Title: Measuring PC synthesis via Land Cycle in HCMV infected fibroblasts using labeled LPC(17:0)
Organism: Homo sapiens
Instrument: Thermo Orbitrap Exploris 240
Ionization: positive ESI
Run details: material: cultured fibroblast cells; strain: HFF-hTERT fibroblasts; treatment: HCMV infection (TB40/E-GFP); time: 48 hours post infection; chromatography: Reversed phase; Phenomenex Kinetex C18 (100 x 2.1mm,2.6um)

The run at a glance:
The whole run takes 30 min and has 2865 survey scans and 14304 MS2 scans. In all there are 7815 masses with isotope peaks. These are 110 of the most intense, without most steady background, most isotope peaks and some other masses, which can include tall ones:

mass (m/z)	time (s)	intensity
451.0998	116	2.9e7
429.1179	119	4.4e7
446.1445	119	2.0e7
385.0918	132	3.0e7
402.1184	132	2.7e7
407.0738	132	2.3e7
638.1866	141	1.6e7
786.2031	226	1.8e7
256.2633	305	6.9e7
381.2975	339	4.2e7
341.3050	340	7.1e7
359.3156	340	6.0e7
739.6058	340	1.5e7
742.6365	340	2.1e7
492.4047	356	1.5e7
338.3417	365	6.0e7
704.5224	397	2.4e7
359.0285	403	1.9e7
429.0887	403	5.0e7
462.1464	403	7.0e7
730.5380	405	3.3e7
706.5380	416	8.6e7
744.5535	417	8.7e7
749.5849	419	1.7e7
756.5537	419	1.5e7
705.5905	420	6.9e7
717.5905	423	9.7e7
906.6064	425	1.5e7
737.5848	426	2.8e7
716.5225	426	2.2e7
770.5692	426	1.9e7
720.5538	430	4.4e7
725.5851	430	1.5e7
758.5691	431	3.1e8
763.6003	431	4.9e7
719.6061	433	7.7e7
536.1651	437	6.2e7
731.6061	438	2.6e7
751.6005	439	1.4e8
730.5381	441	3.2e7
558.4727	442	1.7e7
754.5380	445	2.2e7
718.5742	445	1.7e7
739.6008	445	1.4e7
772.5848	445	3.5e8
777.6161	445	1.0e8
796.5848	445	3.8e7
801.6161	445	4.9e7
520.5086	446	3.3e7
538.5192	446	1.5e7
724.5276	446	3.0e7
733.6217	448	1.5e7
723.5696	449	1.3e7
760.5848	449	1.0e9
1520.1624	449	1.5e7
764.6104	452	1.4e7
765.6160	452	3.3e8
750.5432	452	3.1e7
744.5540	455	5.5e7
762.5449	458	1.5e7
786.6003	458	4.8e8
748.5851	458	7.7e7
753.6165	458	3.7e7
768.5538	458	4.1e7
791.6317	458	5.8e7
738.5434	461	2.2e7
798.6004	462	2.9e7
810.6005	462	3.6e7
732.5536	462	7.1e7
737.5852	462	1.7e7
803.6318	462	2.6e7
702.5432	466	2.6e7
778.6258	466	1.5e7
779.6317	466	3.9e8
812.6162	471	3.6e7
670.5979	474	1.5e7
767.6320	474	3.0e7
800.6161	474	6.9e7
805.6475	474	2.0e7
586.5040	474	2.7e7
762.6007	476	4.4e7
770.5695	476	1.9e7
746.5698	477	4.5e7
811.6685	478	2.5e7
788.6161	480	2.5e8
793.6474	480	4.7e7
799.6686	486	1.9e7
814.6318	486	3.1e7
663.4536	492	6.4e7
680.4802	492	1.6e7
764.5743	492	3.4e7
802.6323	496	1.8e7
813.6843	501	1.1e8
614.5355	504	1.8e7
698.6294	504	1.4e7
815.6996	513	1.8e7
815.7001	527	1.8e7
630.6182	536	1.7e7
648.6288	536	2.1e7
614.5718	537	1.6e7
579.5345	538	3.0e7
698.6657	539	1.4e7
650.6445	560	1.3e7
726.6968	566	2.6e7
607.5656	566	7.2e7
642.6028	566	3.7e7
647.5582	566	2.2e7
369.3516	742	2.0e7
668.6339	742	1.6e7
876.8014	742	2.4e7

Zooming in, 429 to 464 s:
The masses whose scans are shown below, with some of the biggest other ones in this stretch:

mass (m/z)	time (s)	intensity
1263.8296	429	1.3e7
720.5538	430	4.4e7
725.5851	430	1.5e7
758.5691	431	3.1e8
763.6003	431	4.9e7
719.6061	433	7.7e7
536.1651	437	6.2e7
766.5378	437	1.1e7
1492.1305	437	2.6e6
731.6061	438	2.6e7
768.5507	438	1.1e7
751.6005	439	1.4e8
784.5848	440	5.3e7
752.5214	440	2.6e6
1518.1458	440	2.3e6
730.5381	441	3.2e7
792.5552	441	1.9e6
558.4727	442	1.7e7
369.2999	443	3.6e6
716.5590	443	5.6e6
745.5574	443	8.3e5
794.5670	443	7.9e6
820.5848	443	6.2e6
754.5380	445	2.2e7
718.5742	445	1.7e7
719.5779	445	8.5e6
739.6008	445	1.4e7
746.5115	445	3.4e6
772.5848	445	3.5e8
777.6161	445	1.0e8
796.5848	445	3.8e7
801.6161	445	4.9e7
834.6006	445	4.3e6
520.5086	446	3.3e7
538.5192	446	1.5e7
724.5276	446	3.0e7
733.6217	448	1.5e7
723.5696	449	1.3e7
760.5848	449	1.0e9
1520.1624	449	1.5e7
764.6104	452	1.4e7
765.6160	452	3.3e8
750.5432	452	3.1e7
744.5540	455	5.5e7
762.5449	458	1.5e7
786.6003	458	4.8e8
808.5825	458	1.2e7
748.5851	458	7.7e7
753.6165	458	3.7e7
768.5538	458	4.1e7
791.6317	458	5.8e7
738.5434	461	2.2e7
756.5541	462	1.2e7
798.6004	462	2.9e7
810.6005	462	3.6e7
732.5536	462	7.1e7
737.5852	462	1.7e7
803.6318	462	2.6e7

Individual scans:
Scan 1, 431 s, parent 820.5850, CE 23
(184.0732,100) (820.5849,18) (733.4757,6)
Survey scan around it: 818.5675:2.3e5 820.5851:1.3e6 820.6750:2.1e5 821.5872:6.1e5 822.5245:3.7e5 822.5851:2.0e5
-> Composition C47H83NO8P+; not identified further. Likely class: Glycerophospholipids.
Peaks: 820.5849 precursor; 184.0732 C5H15NO4P+

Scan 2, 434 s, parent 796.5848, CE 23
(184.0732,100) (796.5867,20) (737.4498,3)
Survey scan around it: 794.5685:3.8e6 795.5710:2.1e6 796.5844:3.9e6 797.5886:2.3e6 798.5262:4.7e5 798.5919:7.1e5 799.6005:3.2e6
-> Best ion formula, uncertain: C45H83NO8P+. Likely class: Glycerophospholipids.
Peaks: 796.5867 precursor; 184.0732 C5H15NO4P+

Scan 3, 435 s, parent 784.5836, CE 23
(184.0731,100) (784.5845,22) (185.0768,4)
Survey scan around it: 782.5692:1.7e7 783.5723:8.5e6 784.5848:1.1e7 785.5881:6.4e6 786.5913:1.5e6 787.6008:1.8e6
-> Best ion formula, uncertain: C44H83NO8P+.
Peaks: 784.5845 precursor; 184.0731 C5H15NO4P+

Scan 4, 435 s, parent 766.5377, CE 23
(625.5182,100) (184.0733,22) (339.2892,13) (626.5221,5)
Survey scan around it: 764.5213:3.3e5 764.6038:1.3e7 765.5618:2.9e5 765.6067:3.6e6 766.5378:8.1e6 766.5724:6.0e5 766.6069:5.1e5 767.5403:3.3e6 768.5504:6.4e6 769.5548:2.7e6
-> Composition C43H77NO8P+; not identified further. Likely class: Glycerophospholipids.
Peaks: 625.5182 C41H69O4+ (C2H8NO4P lost); 339.2892 C21H39O3+; 184.0733 C5H15NO4P+

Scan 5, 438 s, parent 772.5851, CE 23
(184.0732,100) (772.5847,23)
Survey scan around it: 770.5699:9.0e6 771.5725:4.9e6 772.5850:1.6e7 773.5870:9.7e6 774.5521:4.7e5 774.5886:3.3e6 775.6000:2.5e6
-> Best ion formula, uncertain: C43H83NO8P+.
Peaks: 772.5847 precursor; 184.0732 C5H15NO4P+

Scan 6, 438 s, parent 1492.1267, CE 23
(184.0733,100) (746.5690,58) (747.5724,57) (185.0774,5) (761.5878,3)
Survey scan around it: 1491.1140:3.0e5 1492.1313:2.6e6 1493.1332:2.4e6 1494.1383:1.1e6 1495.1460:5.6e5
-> Best ion formula, uncertain: C82H161N2O16P2+. Another ion of the same compound would help confirm this. Much of the strong signal is not assigned to this ion.

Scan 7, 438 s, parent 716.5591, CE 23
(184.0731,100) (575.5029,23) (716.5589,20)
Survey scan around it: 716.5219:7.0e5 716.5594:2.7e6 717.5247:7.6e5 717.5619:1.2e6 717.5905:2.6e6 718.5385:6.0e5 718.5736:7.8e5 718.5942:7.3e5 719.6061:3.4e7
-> Ion C40H79NO7P+, likely [M+H]+ of C40H78NO7P; structure open. Likely class: Glycerophospholipids.
Peaks: 716.5589 precursor; 575.5029 C37H67O4+; 184.0731 C5H15NO4P+

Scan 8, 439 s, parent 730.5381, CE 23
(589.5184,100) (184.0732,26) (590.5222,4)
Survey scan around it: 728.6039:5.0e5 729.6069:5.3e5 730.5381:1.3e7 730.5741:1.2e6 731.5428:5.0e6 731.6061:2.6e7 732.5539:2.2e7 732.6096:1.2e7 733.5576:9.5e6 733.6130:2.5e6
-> Composition C40H77NO8P+; not identified further. Likely class: Glycerophospholipids.
Peaks: 589.5184 C38H69O4+ (C2H8NO4P lost); 184.0732 C5H15NO4P+

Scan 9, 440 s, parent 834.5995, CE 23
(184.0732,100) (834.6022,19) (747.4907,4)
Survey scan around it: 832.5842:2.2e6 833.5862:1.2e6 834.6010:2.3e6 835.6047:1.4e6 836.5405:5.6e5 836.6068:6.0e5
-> Ion C48H85NO8P+, likely [M+H]+ of C48H84NO8P; structure open. Likely class: Glycerophospholipids.
Peaks: 834.6022 precursor; 184.0732 C5H15NO4P+

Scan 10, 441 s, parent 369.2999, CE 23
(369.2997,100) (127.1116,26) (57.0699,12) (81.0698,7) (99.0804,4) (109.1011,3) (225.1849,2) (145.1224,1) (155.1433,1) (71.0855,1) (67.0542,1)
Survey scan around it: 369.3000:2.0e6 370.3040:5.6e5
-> Composition C22H41O4+; not identified further. Likely class: Fatty Acyls. May be an in-source fragment.
Peaks: 369.2997 precursor; 225.1849 C14H25O2+ (C8H16O2 lost); 155.1433 C10H19O+; 145.1224 C8H17O2+; 127.1116 C8H15O+; 109.1011 C8H13+; 99.0804 C6H11O+; 81.0698 C6H9+; 57.0699 C4H9+

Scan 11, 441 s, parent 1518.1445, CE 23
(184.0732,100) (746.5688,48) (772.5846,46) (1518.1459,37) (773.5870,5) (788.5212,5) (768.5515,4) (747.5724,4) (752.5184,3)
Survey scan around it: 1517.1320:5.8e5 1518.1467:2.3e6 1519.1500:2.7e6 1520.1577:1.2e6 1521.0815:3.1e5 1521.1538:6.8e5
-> Likely the lipid PC 33:0 (C41H82NO8P, [2M+Na]+). Another ion of the same compound would help confirm this.

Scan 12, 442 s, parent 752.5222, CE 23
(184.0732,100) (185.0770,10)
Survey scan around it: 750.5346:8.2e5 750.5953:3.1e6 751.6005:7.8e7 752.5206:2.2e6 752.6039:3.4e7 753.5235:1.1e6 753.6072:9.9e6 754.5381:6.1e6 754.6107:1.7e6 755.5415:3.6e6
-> Composition C40H76NNaO8P+; not identified further. Likely class: Glycerophospholipids. Another ion of the same compound would help confirm this.

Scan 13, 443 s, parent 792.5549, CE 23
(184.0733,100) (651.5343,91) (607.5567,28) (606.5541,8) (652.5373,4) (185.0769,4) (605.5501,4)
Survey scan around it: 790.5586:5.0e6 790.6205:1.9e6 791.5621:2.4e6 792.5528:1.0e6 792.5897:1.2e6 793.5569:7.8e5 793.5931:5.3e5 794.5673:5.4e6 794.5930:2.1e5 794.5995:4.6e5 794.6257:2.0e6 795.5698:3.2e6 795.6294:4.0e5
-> Best ion formula, uncertain: C45H79NO8P+. Likely class: Glycerophospholipids. This scan alone may not settle the call. The spectrum may be mixed.
Peaks: 651.5343 C43H71O4+ (C2H8NO4P lost); 184.0733 C5H15NO4P+

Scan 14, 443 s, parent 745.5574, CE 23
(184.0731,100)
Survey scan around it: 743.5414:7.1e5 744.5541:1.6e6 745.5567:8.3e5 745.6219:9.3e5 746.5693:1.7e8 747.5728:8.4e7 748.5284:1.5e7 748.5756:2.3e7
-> Best ion formula, uncertain: C41H79NO8P+. The spectrum may be mixed.

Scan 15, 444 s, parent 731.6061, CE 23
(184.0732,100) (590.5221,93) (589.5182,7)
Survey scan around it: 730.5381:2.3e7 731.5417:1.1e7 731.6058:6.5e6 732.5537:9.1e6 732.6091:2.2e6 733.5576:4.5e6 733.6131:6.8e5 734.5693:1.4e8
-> Composition C41H84N2O6P+; not identified further.
Peaks: 184.0732 C5H15NO4P+

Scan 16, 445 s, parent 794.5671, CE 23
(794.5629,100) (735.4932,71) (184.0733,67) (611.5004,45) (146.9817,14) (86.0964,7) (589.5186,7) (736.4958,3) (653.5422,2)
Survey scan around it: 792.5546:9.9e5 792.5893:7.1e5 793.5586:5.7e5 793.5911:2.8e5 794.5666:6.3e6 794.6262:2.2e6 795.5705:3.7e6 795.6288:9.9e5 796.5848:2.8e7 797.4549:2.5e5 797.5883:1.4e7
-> Best ion formula, uncertain: C43H82NNaO8P+. Likely class: Glycerophospholipids.
Peaks: 794.5629 precursor; 735.4932 C40H73NaO8P+ (C3H9N lost); 589.5186 C38H69O4+; 146.9817 C2H5NaO4P+; 86.0964 C5H12N+

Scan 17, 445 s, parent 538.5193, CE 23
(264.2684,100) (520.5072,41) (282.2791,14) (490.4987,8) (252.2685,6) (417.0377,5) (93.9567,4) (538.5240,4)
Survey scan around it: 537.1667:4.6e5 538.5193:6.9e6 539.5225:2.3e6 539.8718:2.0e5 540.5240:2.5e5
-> Level 3: Cer 18:1;O2/16:0 | C34H67NO3 | [M+H]+.
Peaks: 538.5240 precursor; 520.5072 C34H66NO2+ (H2O lost); 490.4987 C33H64NO+ (CH4O2 lost); 282.2791 C18H36NO+; 264.2684 C18H34N+; 252.2685 C17H34N+

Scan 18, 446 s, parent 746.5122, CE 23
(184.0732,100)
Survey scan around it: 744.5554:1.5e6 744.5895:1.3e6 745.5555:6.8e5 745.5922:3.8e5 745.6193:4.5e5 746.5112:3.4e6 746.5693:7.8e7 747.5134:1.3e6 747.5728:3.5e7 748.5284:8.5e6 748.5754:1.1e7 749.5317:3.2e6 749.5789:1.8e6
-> Best ion formula, uncertain: C41H74NNaO7P+. Likely class: Glycerophospholipids. This scan alone may not settle the call. The spectrum may be mixed.

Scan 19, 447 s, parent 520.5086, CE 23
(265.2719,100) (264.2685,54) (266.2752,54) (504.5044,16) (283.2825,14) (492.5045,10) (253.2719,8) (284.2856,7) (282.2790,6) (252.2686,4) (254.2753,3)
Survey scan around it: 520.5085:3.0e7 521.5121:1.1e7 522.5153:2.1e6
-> Elutes with scan 17, and the two masses fit one molecule, C34H67NO3, as [M+H]+ there and [M+H-H2O]+ here. So this ion is probably C34H66NO2+.

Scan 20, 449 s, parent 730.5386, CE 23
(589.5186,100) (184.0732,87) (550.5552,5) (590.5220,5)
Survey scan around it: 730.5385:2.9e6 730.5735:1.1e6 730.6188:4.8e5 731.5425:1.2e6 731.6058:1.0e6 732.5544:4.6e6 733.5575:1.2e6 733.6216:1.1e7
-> Composition C40H77NO8P+; not identified further. Likely class: Glycerophospholipids.
Peaks: 589.5186 C38H69O4+ (C2H8NO4P lost); 550.5552 C36H72NO2+ (C4H5O6P lost); 184.0732 C5H15NO4P+

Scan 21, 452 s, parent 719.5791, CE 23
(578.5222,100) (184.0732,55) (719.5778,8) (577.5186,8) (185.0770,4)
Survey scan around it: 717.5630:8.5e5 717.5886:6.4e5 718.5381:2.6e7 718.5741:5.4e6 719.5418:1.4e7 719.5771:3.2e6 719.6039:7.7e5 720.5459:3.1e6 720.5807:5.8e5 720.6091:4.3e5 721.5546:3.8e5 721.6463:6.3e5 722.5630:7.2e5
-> Composition C40H81NO7P+; not identified further. The selected precursor is its M+1 isotope peak. The spectrum may be mixed.

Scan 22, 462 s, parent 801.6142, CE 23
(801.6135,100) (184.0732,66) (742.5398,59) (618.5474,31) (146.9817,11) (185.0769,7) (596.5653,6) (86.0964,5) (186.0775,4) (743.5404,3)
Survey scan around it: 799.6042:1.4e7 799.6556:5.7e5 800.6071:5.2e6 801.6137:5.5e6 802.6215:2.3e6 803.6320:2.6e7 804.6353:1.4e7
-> Neutral losses: C3H9N to 742.5398. Formula: undetermined. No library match.

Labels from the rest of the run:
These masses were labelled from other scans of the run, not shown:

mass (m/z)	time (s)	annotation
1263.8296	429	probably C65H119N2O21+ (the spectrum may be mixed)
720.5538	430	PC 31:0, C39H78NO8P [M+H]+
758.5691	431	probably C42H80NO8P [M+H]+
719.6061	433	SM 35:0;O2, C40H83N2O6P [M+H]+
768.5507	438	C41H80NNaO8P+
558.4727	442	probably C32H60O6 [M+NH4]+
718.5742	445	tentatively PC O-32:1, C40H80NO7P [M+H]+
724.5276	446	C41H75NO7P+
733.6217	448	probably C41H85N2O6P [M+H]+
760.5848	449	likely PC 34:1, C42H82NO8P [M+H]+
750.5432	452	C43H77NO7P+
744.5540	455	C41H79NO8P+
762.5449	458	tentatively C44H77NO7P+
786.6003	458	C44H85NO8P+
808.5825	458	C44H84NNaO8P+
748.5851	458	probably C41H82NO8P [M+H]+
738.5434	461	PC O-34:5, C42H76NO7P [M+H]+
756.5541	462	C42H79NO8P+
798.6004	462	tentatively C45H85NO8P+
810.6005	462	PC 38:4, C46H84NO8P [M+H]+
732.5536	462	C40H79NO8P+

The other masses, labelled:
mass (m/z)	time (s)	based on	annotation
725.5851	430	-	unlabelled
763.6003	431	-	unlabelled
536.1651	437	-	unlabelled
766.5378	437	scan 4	C43H77NO8P+
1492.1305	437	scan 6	tentatively C82H161N2O16P2+ (the spectrum may be mixed)
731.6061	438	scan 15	C41H84N2O6P+
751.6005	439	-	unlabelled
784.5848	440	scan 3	tentatively C44H83NO8P+
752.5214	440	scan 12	probably C40H76NNaO8P+
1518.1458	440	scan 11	likely PC 33:0, C41H82NO8P [2M+Na]+
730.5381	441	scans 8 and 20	C40H77NO8P+
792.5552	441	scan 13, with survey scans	probably an isotope peak of 790.5593, and not the ion that its scan alone suggests
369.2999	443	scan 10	C22H41O4+
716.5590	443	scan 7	probably C40H78NO7P [M+H]+
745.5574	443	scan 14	perhaps an isotope peak of C41H79NO8P+
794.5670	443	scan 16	tentatively C43H82NNaO8P+
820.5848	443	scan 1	C47H83NO8P+
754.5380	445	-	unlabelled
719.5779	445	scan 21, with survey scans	probably an isotope peak of 718.5742
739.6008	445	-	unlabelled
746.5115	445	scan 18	tentatively C41H74NNaO7P+ (the spectrum may be mixed)
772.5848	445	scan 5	tentatively C43H83NO8P+
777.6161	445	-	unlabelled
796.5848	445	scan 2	tentatively C45H83NO8P+
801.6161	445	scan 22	unlabelled
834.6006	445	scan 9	probably C48H84NO8P [M+H]+
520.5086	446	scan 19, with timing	probably [M+H-H2O]+ of the molecule that gives 538.5192 (Cer 18:1;O2/16:0)
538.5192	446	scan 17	Cer 18:1;O2/16:0, C34H67NO3 [M+H]+
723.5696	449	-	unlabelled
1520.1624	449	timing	probably [2M+H]+ of the molecule that gives 760.5848 (likely PC 34:1)
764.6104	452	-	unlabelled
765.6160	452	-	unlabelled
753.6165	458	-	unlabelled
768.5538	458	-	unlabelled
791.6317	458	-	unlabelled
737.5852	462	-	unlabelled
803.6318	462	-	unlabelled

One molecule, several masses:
- At 446 s, 2 masses probably come from one molecule, Cer 18:1;O2/16:0 (C34H67NO3): 538.5192 [M+H]+ and 520.5086 [M+H-H2O]+.
- At 449 s, 2 masses probably come from one molecule, likely PC 34:1 (C42H82NO8P): 760.5848 [M+H]+ and 1520.1624 [2M+H]+.